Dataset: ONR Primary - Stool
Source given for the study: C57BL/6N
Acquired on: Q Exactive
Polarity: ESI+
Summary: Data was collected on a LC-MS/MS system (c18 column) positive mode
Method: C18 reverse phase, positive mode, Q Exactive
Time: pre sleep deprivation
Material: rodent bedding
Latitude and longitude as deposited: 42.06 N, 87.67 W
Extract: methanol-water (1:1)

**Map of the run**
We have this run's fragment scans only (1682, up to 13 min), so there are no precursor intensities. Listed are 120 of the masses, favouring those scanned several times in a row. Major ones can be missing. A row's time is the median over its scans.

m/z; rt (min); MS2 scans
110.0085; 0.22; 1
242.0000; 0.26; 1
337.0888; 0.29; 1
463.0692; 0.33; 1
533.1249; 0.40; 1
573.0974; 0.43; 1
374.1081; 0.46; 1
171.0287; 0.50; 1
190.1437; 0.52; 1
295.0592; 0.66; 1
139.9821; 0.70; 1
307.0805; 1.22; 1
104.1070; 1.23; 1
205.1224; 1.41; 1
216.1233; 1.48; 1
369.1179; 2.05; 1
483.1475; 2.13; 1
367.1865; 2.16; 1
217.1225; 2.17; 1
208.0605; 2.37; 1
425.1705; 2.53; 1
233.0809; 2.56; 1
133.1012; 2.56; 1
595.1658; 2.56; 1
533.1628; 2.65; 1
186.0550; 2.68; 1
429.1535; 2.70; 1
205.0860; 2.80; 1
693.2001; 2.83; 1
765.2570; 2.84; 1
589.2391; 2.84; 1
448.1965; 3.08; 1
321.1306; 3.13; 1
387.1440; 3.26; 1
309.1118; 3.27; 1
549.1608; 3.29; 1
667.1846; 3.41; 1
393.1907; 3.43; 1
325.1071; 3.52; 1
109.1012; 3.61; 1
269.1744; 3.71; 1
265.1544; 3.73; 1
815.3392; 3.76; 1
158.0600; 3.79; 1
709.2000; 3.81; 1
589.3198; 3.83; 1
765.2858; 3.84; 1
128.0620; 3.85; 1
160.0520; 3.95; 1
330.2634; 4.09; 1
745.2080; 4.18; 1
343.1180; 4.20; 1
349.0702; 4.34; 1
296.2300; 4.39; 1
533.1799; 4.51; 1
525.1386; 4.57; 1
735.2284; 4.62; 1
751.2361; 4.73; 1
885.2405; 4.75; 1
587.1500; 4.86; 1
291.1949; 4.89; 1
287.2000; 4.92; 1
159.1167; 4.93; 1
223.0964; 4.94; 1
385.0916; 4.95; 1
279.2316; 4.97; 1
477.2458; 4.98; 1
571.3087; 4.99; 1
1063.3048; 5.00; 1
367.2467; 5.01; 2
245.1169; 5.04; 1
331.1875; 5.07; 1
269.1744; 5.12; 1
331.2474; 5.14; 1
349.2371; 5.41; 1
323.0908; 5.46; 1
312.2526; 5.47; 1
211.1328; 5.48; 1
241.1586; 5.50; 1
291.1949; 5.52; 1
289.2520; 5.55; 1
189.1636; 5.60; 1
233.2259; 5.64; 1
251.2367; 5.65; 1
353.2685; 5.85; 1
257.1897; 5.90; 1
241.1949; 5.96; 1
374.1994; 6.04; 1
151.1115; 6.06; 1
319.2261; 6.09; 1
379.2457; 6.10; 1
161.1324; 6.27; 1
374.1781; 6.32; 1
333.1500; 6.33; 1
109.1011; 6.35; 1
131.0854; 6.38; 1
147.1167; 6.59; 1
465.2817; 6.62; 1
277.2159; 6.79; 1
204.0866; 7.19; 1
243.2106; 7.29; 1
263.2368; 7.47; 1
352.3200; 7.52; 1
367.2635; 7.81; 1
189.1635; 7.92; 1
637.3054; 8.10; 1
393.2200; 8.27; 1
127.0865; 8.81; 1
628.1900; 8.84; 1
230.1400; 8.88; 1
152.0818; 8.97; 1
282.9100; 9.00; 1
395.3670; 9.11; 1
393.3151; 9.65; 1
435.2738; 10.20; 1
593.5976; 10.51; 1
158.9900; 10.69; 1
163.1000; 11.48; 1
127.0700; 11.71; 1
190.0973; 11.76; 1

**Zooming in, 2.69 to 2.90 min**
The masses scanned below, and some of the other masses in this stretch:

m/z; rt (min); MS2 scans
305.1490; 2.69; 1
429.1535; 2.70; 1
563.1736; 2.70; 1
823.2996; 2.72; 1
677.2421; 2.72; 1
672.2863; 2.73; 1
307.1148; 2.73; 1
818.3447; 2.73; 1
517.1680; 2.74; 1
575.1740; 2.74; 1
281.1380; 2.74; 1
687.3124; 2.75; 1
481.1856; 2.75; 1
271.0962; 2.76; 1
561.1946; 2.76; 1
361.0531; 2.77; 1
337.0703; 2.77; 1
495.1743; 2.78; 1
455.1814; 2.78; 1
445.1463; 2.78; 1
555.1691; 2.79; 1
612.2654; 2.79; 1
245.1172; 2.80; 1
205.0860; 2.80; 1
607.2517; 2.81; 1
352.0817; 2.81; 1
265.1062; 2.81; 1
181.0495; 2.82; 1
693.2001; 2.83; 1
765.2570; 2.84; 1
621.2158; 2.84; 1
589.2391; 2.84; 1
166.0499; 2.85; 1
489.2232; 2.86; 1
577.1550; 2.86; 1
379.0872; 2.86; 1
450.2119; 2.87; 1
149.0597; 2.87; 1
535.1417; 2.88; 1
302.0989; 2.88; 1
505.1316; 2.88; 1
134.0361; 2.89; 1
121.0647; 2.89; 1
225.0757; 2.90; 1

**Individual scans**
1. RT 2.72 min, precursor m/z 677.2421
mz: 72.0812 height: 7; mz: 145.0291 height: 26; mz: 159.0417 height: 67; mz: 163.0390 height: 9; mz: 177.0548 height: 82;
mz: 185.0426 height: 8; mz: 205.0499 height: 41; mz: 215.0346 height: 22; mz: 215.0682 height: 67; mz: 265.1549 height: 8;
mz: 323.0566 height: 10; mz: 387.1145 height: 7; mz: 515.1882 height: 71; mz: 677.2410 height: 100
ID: C31H42NaO15+; most likely C31H42O15 as [M+Na]+. No structure assigned. Another ion of the same compound would help confirm this. Confidence 0.91.
Peaks:
  m/z 677.2410 precursor
  m/z 515.1882 C25H32NaO10+
  m/z 387.1145 C13H23O13+
  m/z 215.0682 C11H12NaO3+
  m/z 215.0346 C12H7O4+
  m/z 205.0499 C11H9O4+
  m/z 185.0426 C6H10NaO5+
  m/z 177.0548 C10H9O3+
  m/z 163.0390 C9H7O3+
  m/z 159.0417 C8H8NaO2+
  m/z 145.0291 C9H5O2+

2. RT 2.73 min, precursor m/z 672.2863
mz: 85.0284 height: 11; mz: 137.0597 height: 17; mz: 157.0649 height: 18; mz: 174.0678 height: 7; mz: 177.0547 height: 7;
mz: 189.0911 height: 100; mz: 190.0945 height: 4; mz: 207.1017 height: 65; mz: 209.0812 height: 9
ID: Elutes with scan 1, and together they fit one molecule, C31H42O15, as [M+Na]+ there and [M+NH4]+ here. The ion is then C31H46NO15+.
Peaks:
  m/z 209.0812 C11H13O4+
  m/z 207.1017 C12H15O3+
  m/z 189.0911 C12H13O2+
  m/z 177.0547 C10H9O3+
  m/z 157.0649 C11H9O+
  m/z 137.0597 C8H9O2+
  m/z 85.0284 C4H5O2+

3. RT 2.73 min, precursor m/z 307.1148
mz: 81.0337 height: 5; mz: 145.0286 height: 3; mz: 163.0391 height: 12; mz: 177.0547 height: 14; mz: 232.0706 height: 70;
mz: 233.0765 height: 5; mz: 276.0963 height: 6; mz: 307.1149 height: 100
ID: Tentatively COc1cc(C=CCO)cc(OC)c1OC(CO)CO (C14H20O6, [M+Na]+). Confidence 0.57. Likely class: Cinnamyl alcohols.
Peaks:
  m/z 307.1149 precursor
  m/z 232.0706 C11H13NaO4+•
  m/z 177.0547 C10H9O3+
  m/z 163.0391 C9H7O3+
  m/z 145.0286 C9H5O2+
  m/z 81.0337 C5H5O+
Chance of each structure for C14H20O6 [M+Na]+:
  COc1cc(C=CCO)cc(OC)c1OC(CO)CO 57%
  something else 43%

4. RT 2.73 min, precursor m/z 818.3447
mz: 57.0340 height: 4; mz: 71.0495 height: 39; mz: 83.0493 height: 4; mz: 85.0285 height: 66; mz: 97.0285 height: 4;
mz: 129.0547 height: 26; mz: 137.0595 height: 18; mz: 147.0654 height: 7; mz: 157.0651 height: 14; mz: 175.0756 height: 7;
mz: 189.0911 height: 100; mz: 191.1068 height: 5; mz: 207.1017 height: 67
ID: Small ions: 147.0654 C6H11O4+, 129.0547 C6H9O3+, 85.0285 C4H5O2+, 71.0495 C4H7O+.

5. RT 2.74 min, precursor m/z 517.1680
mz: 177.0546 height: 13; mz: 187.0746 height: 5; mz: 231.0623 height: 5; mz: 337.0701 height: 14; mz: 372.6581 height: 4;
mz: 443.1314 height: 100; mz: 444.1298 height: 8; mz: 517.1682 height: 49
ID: Tentative composition C24H30NaO11+. Confidence 0.68.
Peaks:
  m/z 517.1682 precursor
  m/z 443.1314 C21H24NaO9+ (C3H6O2 lost)
  m/z 231.0623 C11H12NaO4+
  m/z 187.0746 C12H11O2+
  m/z 177.0546 C10H9O3+

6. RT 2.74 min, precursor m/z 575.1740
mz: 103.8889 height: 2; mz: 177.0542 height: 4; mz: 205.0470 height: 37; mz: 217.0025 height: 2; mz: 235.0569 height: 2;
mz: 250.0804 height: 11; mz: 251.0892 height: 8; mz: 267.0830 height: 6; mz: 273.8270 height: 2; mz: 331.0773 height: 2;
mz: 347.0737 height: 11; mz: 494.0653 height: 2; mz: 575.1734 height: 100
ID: C26H32NaO13+; most likely C26H32O13 as [M+Na]+. No structure assigned. Confidence 0.98.
Peaks:
  m/z 575.1734 precursor
  m/z 347.0737 C15H16NaO8+
  m/z 267.0830 C11H16NaO6+
  m/z 251.0892 C11H16NaO5+
  m/z 250.0804 C11H15NaO5+•
  m/z 235.0569 C10H12NaO5+
  m/z 205.0470 C9H10NaO4+
  m/z 177.0542 C10H9O3+

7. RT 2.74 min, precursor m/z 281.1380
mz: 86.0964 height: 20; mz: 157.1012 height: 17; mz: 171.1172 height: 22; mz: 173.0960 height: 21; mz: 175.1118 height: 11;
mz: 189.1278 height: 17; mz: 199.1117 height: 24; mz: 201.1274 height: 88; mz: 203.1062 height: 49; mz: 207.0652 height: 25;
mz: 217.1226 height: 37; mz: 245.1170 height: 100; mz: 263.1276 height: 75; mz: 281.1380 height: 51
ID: Neutral losses: H2O to 263.1276, 2 H2O to 245.1170, CH2O2 + H2O to 217.1226. Small ions: 171.1172 C13H15+, 157.1012 C12H13+, 86.0964 C5H12N+.

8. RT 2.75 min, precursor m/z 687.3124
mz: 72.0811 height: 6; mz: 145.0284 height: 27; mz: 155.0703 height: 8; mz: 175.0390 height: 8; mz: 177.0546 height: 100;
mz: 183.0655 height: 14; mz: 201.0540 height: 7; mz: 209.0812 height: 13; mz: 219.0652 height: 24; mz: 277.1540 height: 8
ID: Small ions: 155.0703 C8H11O3+, 72.0811 C4H10N+. Candidate ion formulas, none certain: C35H47N2O12+, score 0.21.

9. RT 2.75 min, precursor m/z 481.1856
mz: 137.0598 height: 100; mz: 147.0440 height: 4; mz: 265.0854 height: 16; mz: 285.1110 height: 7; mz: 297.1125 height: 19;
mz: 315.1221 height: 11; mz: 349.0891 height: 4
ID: Tentative composition C27H29O8+. Confidence 0.86.
Peaks:
  m/z 315.1221 C18H19O5+
  m/z 297.1125 C18H17O4+
  m/z 285.1110 C17H17O4+
  m/z 265.0854 C17H13O3+
  m/z 147.0440 C9H7O2+
  m/z 137.0598 C8H9O2+

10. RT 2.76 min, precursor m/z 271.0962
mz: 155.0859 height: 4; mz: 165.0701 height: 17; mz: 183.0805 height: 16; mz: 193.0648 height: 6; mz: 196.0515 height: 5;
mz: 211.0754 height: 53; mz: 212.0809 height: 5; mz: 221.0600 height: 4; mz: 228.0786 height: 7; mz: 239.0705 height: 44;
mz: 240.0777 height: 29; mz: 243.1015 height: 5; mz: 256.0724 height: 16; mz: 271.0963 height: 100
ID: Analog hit: 3,4,6-trimethoxyphenanthrene-2,7-diol | COc1cc2c(ccc3cc(O)c(OC)c(OC)c32)cc1O | [M+H]+ | delta -30.0106 | -CH2O. So [M+H]+ of C16H14O4. The formula is firmer than the structure.
Peaks:
  m/z 271.0963 precursor
  m/z 256.0724 C15H12O4+•
  m/z 243.1015 C15H15O3+ (CO lost)
  m/z 240.0777 C15H12O3+•
  m/z 239.0705 C15H11O3+ (CH4O lost)
  m/z 228.0786 C14H12O3+•
  m/z 211.0754 C14H11O2+ (C2H4O2 lost)
  m/z 193.0648 C14H9O+ (C2H6O3 lost)
  m/z 183.0805 C13H11O+ (C3H4O3 lost)
  m/z 165.0701 C13H9+
  m/z 155.0859 C12H11+

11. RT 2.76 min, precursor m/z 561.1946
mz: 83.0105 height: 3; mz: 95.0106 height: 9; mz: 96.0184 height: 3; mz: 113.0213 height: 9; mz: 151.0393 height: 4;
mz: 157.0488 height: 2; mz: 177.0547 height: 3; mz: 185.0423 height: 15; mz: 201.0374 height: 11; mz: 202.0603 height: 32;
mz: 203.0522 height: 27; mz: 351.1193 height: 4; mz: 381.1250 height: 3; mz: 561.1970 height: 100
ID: Tentatively COc1cc(C(OC2OC(CO)C(O)C(O)C2O)C(CO)Oc2ccc(C=CCO)cc2OC)ccc1O or a related isomer (C26H34O12, [M+Na]+). Confidence 0.53. Likely class: Organooxygen compounds.
Peaks:
  m/z 561.1970 precursor
  m/z 351.1193 C19H20NaO5+
  m/z 203.0522 C6H12NaO6+
  m/z 202.0603 C10H11NaO3+•
  m/z 201.0374 C6H10NaO6+
  m/z 185.0423 C6H10NaO5+
  m/z 177.0547 C10H9O3+
  m/z 157.0488 C7H9O4+
  m/z 151.0393 C8H7O3+
  m/z 113.0213 C3H6NaO3+
  m/z 95.0106 C3H4NaO2+
  m/z 83.0105 C2H4NaO2+
Chance of each structure for C26H34O12 [M+Na]+:
  COc1cc(C(OC2OC(CO)C(O)C(O)C2O)C(CO)Oc2ccc(C=CCO)cc2OC)ccc1O 23%
  COc1ccc(C(OC2OC(CO)C(O)C(O)C2O)C(CO)Oc2ccc(C=CCO)cc2OC)cc1O 10%
  Citrusin A, COc1cc(C=CCO)ccc1OC(CO)C(O)c1ccc(OC2OC(CO)C(O)C(O)C2O)c(OC)c1 6%
  COc1cc(C(O)C(COC2OC(CO)C(O)C(O)C2O)Oc2ccc(C=CCO)cc2OC)ccc1O 5%
  something else 56%

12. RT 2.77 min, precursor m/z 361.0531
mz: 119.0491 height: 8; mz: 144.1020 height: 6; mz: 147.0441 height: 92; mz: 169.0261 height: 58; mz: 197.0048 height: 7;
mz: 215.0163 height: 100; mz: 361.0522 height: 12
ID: C15H14NaO9+; most likely C15H14O9 as [M+Na]+. No structure assigned. Confidence 0.98.
Peaks:
  m/z 361.0522 precursor
  m/z 215.0163 C6H8NaO7+
  m/z 197.0048 C6H6NaO6+
  m/z 169.0261 C9H6NaO2+
  m/z 147.0441 C9H7O2+
  m/z 119.0491 C8H7O+
Chance of each structure for C15H14O9 [M+Na]+:
  2-O-acetyl-trans-coutaric acid, CC(=O)OC(C(=O)O)C(OC(=O)C=Cc1ccc(O)cc1)C(=O)O 10%
  O=C(O)CC(C(=O)O)C(OC(=O)C=Cc1ccc(O)cc1)C(=O)O 7%
  O=C(O)CC(CC(=O)O)(OC(=O)C=Cc1ccc(O)cc1)C(=O)O (in silico) 4%
  something else 79%

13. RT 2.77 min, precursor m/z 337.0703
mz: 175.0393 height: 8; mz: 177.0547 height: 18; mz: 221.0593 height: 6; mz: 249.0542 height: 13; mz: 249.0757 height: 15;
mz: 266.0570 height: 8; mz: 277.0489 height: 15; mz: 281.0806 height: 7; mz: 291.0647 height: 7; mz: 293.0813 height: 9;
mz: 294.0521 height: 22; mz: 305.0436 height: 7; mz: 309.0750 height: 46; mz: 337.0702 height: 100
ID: The ion is C19H13O6+. Confidence 0.99.
Peaks:
  m/z 337.0702 precursor
  m/z 309.0750 C18H13O5+ (CO lost)
  m/z 294.0521 C17H10O5+•
  m/z 293.0813 C18H13O4+ (CO2 lost)
  m/z 291.0647 C18H11O4+ (CH2O2 lost)
  m/z 281.0806 C17H13O4+ (C2O2 lost)
  m/z 277.0489 C17H9O4+ (C2H4O2 lost)
  m/z 266.0570 C16H10O4+•
  m/z 249.0542 C16H9O3+ (C3H4O3 lost)
  m/z 221.0593 C15H9O2+
  m/z 175.0393 C10H7O3+

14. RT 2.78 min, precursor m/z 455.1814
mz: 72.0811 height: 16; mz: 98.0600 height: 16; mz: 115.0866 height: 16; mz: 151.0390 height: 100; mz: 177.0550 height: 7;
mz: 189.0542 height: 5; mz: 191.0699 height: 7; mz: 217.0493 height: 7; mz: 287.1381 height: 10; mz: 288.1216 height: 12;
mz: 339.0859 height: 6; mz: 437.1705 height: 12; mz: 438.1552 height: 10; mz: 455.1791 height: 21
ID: The ion is C24H27N2O7+. Confidence 0.98.
Peaks:
  m/z 455.1791 precursor
  m/z 438.1552 C24H24NO7+ (NH3 lost)
  m/z 437.1705 C24H25N2O6+ (H2O lost)
  m/z 339.0859 C19H15O6+
  m/z 287.1381 C16H19N2O3+
  m/z 217.0493 C12H9O4+
  m/z 191.0699 C11H11O3+
  m/z 189.0542 C11H9O3+
  m/z 177.0550 C10H9O3+
  m/z 151.0390 C8H7O3+
  m/z 115.0866 C5H11N2O+
  m/z 98.0600 C5H8NO+
  m/z 72.0811 C4H10N+

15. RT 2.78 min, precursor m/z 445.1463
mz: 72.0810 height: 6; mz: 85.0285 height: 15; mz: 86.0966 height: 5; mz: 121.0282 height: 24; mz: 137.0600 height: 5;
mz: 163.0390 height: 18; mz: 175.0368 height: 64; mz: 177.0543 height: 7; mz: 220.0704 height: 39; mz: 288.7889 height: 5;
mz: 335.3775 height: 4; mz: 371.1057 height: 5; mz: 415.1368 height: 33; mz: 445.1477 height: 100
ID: Tentative composition C21H26NaO9+. A better scan would help confirm this. Confidence 0.72.
Peaks:
  m/z 445.1477 precursor
  m/z 415.1368 C20H24NaO8+ (CH2O lost)
  m/z 220.0704 C10H13NaO4+•
  m/z 177.0543 C10H9O3+
  m/z 175.0368 C8H8NaO3+
  m/z 163.0390 C9H7O3+
  m/z 137.0600 C8H9O2+
  m/z 121.0282 C7H5O2+
  m/z 85.0285 C4H5O2+

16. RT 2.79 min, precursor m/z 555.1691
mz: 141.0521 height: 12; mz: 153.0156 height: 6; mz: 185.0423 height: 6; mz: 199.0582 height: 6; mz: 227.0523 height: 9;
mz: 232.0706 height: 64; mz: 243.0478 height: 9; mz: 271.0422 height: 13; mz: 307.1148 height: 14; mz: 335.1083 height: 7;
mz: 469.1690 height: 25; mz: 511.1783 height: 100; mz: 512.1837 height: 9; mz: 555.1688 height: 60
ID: C23H32NaO14+; most likely C23H32O14 as [M+Na]+. No structure assigned. Confidence 1.00.
Peaks:
  m/z 555.1688 precursor
  m/z 511.1783 C22H32NaO12+ (CO2 lost)
  m/z 469.1690 C20H30NaO11+ (C3H2O3 lost)
  m/z 307.1148 C14H20NaO6+
  m/z 271.0422 C9H12NaO8+
  m/z 243.0478 C8H12NaO7+
  m/z 232.0706 C11H13NaO4+•
  m/z 227.0523 C8H12NaO6+
  m/z 199.0582 C7H12NaO5+
  m/z 185.0423 C6H10NaO5+
  m/z 153.0156 C5H6NaO4+
  m/z 141.0521 C5H10NaO3+
Chance of each structure for C23H32O14 [M+Na]+:
  COc1cc(C=CCO)cc(OC)c1OC(CO)COC1OC(COC(=O)CC(=O)O)C(O)C(O)C1O (in silico) 19%
  something else 81%

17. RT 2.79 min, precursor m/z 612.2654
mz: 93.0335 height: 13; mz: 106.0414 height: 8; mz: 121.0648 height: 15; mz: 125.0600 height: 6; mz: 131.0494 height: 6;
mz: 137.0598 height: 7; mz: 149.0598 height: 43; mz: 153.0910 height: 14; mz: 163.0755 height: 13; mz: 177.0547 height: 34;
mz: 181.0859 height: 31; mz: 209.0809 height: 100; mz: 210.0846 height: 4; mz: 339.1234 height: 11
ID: C29H42NO13+; most likely C29H38O13 as [M+NH4]+. No structure assigned. Confidence 0.99.
Peaks:
  m/z 209.0809 C11H13O4+
  m/z 181.0859 C10H13O3+
  m/z 177.0547 C10H9O3+
  m/z 163.0755 C10H11O2+
  m/z 153.0910 C9H13O2+
  m/z 149.0598 C9H9O2+
  m/z 137.0598 C8H9O2+
  m/z 131.0494 C9H7O+
  m/z 125.0600 C7H9O2+
  m/z 121.0648 C8H9O+
  m/z 93.0335 C6H5O+

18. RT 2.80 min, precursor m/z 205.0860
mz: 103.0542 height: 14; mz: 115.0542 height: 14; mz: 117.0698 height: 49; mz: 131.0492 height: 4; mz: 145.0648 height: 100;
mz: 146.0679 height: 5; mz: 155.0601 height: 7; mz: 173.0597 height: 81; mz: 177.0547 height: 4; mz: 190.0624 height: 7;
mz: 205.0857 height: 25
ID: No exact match. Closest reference: Sinapyl alcohol, COc1cc(C=CCO)cc(OC)c1O ([M+H-H2O]+ 193.0859), shifted by +12.0000 (+C). That gives C12H13O3+.
Peaks:
  m/z 205.0857 precursor
  m/z 177.0547 C10H9O3+ (C2H4 lost)
  m/z 173.0597 C11H9O2+ (CH4O lost)
  m/z 145.0648 C10H9O+ (C2H4O2 lost)
  m/z 131.0492 C9H7O+ (C3H6O2 lost)
  m/z 117.0698 C9H9+ (C3H4O3 lost)
  m/z 115.0542 C9H7+ (C3H6O3 lost)
  m/z 103.0542 C8H7+

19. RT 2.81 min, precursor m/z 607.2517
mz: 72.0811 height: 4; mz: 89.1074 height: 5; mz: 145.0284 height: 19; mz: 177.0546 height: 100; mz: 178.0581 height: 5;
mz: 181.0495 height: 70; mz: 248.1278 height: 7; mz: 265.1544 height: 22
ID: The ion is C29H39N2O12+. Confidence 0.90.
Peaks:
  m/z 265.1544 C14H21N2O3+
  m/z 248.1278 C14H18NO3+
  m/z 181.0495 C9H9O4+
  m/z 177.0546 C10H9O3+
  m/z 145.0284 C9H5O2+
  m/z 89.1074 C4H13N2+
  m/z 72.0811 C4H10N+

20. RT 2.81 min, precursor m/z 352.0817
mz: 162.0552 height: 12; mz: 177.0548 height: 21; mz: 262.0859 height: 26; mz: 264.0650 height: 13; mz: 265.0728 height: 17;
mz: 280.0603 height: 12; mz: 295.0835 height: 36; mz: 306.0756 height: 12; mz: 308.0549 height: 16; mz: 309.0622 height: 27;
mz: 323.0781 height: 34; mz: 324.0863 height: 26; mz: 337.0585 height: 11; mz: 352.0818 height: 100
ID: C19H14NO6+; most likely C19H13NO6 as [M+H]+. No structure assigned. Confidence 0.82.
Peaks:
  m/z 352.0818 precursor
  m/z 337.0585 C18H11NO6+•
  m/z 324.0863 C18H14NO5+ (CO lost)
  m/z 323.0781 C18H13NO5+•
  m/z 309.0622 C17H11NO5+•
  m/z 308.0549 C17H10NO5+ (C2H4O lost)
  m/z 306.0756 C18H12NO4+ (CH2O2 lost)
  m/z 295.0835 C17H13NO4+•
  m/z 280.0603 C16H10NO4+ (C3H4O2 lost)
  m/z 265.0728 C16H11NO3+•
  m/z 264.0650 C16H10NO3+ (C3H4O3 lost)
  m/z 262.0859 C17H12NO2+ (C2H2O4 lost)
  m/z 177.0548 C10H9O3+
  m/z 162.0552 C9H8NO2+

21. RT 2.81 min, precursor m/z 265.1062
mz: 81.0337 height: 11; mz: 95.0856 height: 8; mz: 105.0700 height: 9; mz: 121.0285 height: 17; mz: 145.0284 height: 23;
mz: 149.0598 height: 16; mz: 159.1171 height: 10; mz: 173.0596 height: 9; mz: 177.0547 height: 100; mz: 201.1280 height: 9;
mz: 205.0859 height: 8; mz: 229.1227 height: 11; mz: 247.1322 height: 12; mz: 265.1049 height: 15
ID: Small ions: 159.1171 C12H15+, 105.0700 C8H9+, 95.0856 C7H11+, 81.0337 C5H5O+. Candidate ion formulas, none certain: C14H17O5+, score 0.38.

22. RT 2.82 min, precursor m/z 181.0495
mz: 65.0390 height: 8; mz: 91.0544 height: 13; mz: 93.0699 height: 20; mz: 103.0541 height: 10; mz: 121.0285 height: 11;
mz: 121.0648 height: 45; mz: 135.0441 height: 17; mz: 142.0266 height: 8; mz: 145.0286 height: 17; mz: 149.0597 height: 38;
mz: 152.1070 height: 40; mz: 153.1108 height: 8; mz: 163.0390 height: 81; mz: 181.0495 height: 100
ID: Tentatively Syringic acid, COc1cc(C(=O)O)cc(OC)c1O (C9H10O5, [M+H-H2O]+). Confidence 0.52.
Peaks:
  m/z 181.0495 precursor
  m/z 163.0390 C9H7O3+ (H2O lost)
  m/z 145.0286 C9H5O2+ (2 H2O lost)
  m/z 135.0441 C8H7O2+ (CH2O2 lost)
  m/z 121.0285 C7H5O2+ (C2H4O2 lost)
  m/z 103.0541 C8H7+ (CH2O4 lost)
  m/z 93.0699 C7H9+ (C2O4 lost)
  m/z 91.0544 C7H7+ (C2H2O4 lost)
  m/z 65.0390 C5H5+
Chance of each structure for C9H10O5 [M+H-H2O]+:
  Syringic acid, COc1cc(C(=O)O)cc(OC)c1O 52%
  something else 48%

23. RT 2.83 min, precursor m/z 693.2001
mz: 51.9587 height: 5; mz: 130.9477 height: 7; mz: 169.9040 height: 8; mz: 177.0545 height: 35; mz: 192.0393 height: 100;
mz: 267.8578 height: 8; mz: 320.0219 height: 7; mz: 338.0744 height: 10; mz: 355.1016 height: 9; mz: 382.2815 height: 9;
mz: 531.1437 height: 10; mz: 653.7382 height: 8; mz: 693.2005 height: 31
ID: C30H38NaO17+; most likely C30H38O17 as [M+Na]+. No structure assigned. Confidence 0.93. Likely class: Organooxygen compounds.
Peaks:
  m/z 693.2005 precursor
  m/z 355.1016 C16H19O9+
  m/z 192.0393 C8H9NaO4+•
  m/z 177.0545 C10H9O3+
Chance of each structure for C30H38O17 [M+Na]+:
  COc1cc(C=CC(=O)OCC2OC(Oc3cc(OC)c(OC4OC(CO)C(O)C(O)C4O)c(OC)c3)C(O)C(O)C2O)ccc1O (in silico) 13%
  something else 87%

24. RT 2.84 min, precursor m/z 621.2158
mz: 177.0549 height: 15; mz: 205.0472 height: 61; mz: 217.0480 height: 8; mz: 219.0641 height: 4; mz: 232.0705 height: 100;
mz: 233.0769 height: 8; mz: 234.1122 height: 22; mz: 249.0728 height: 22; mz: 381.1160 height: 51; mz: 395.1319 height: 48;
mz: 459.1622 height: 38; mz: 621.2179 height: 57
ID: C28H38NaO14+; most likely C28H38O14 as [M+Na]+. No structure assigned. Confidence 0.96. Likely class: Lignan glycosides.
Peaks:
  m/z 621.2179 precursor
  m/z 459.1622 C22H28NaO9+
  m/z 395.1319 C17H24NaO9+
  m/z 381.1160 C16H22NaO9+
  m/z 249.0728 C11H14NaO5+
  m/z 232.0705 C11H13NaO4+•
  m/z 219.0641 C12H11O4+
  m/z 217.0480 C10H10NaO4+
  m/z 205.0472 C9H10NaO4+
  m/z 177.0549 C10H9O3+
Chance of each structure for C28H38O14 [M+Na]+:
  COc1cc(C=CCO)cc(OC)c1OC(CO)C(O)c1cc(OC)c(OC2OC(CO)C(O)C(O)C2O)c(OC)c1 44%
  COc1cc(C(O)C(COC2OC(CO)C(O)C(O)C2O)Oc2c(OC)cc(CC=CO)cc2OC)cc(OC)c1O 4%
  COc1cc(OC(CO)C(O)c2cc(OC)c(OC3OC(CO)C(O)C(O)C3O)c(OC)c2)c(OC)cc1C=CCO 4%
  something else 48%

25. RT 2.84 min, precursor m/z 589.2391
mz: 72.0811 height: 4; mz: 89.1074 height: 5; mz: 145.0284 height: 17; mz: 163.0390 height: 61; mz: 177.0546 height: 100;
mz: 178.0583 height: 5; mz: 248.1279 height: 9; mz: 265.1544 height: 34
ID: Tentative composition C29H37N2O11+. Another ion of the same compound would help confirm this. Confidence 0.87.
Peaks:
  m/z 265.1544 C14H21N2O3+
  m/z 248.1279 C14H18NO3+
  m/z 177.0546 C10H9O3+
  m/z 163.0390 C9H7O3+
  m/z 145.0284 C9H5O2+
  m/z 89.1074 C4H13N2+
  m/z 72.0811 C4H10N+

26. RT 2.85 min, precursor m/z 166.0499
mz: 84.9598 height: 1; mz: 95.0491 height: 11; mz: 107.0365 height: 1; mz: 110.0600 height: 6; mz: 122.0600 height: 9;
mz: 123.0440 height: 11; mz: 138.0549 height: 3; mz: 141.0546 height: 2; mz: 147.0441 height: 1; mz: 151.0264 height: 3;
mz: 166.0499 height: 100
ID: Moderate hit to Coixol, COc1ccc2[nH]c(=O)oc2c1; C8H7NO3 as [M+H]+. The formula is firmer than the structure. (Benzoxazoles).
Peaks:
  m/z 166.0499 precursor
  m/z 151.0264 C7H5NO3+•
  m/z 138.0549 C7H8NO2+ (CO lost)
  m/z 123.0440 C7H7O2+ (HNCO lost)
  m/z 122.0600 C7H8NO+ (CO2 lost)
  m/z 110.0600 C6H8NO+ (C2O2 lost)
  m/z 95.0491 C6H7O+ (C2HNO2 lost)

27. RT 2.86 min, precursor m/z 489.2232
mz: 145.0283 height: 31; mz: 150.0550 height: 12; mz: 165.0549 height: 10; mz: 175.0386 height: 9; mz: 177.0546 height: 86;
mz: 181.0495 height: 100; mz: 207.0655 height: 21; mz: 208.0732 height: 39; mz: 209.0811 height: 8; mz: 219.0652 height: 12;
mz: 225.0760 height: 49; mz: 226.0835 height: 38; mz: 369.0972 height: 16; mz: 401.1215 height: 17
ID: C25H33N2O8+; most likely C25H32N2O8 as [M+H]+. No structure assigned. Confidence 0.89.
Peaks:
  m/z 401.1215 C21H21O8+ (C4H12N2 lost)
  m/z 226.0835 C11H14O5+•
  m/z 225.0760 C11H13O5+
  m/z 219.0652 C12H11O4+
  m/z 209.0811 C11H13O4+
  m/z 208.0732 C11H12O4+•
  m/z 207.0655 C11H11O4+
  m/z 181.0495 C9H9O4+
  m/z 177.0546 C10H9O3+
  m/z 175.0386 C10H7O3+
  m/z 165.0549 C9H9O3+
  m/z 150.0550 C8H8NO2+
  m/z 145.0283 C9H5O2+
Chance of each structure for C25H32N2O8 [M+H]+:
  COc1cc(C=CC(=O)NCCCCN)ccc1OC(CO)C(=O)c1cc(OC)c(O)c(OC)c1 (in silico) 18%
  something else 82%

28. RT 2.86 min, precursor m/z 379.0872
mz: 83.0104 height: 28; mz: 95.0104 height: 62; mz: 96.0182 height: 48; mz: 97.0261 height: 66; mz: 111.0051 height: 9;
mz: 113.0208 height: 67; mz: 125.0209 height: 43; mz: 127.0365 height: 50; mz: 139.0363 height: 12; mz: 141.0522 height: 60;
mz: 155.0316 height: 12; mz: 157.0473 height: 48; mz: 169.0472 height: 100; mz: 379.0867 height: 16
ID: Unknown.

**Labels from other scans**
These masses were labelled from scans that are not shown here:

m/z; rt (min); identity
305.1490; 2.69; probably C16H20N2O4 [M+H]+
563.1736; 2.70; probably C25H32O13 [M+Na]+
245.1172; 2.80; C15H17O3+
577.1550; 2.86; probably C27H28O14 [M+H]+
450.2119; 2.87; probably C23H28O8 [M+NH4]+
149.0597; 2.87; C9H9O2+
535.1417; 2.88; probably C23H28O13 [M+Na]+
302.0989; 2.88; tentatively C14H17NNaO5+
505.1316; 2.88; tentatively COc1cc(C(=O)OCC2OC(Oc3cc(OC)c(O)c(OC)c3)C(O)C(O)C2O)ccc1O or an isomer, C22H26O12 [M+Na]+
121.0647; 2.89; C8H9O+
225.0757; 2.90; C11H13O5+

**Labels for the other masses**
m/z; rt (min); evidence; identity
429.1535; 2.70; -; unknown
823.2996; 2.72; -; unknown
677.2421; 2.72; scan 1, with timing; probably [M+Na]+ of the molecule that gives 672.2863 (C31H42O15)
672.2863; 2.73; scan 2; probably C31H42O15 [M+NH4]+
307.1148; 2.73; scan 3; tentatively COc1cc(C=CCO)cc(OC)c1OC(CO)CO, C14H20O6 [M+Na]+
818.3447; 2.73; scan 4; unknown
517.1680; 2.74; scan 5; tentatively C24H30NaO11+
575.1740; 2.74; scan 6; probably C26H32O13 [M+Na]+
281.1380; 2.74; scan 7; unknown
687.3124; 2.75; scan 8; unknown
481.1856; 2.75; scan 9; tentatively C27H29O8+
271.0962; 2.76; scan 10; probably C16H14O4 [M+H]+
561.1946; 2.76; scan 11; tentatively COc1cc(C(OC2OC(CO)C(O)C(O)C2O)C(CO)Oc2ccc(C=CCO)cc2OC)ccc1O or an isomer, C26H34O12 [M+Na]+
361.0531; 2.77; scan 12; probably C15H14O9 [M+Na]+
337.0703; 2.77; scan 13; C19H13O6+
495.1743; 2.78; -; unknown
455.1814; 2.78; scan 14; C24H27N2O7+
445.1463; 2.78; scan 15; tentatively C21H26NaO9+
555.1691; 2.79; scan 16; probably C23H32O14 [M+Na]+
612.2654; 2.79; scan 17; probably C29H38O13 [M+NH4]+
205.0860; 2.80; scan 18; C12H13O3+
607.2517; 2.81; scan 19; C29H39N2O12+
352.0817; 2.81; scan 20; probably C19H13NO6 [M+H]+
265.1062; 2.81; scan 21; unknown
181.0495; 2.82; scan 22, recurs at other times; tentatively Syringic acid, C9H10O5 [M+H-H2O]+ (perhaps background, or a peak's tail)
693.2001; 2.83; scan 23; probably C30H38O17 [M+Na]+
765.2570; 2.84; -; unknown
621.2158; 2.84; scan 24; probably C28H38O14 [M+Na]+
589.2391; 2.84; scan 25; tentatively C29H37N2O11+
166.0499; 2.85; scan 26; tentatively Coixol or an isomer, C8H7NO3 [M+H]+
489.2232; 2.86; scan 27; probably C25H32N2O8 [M+H]+
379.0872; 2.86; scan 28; unknown
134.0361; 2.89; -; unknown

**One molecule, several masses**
- At 2.73 min, 2 masses probably come from one molecule, C31H42O15: 672.2863 [M+NH4]+ and 677.2421 [M+Na]+.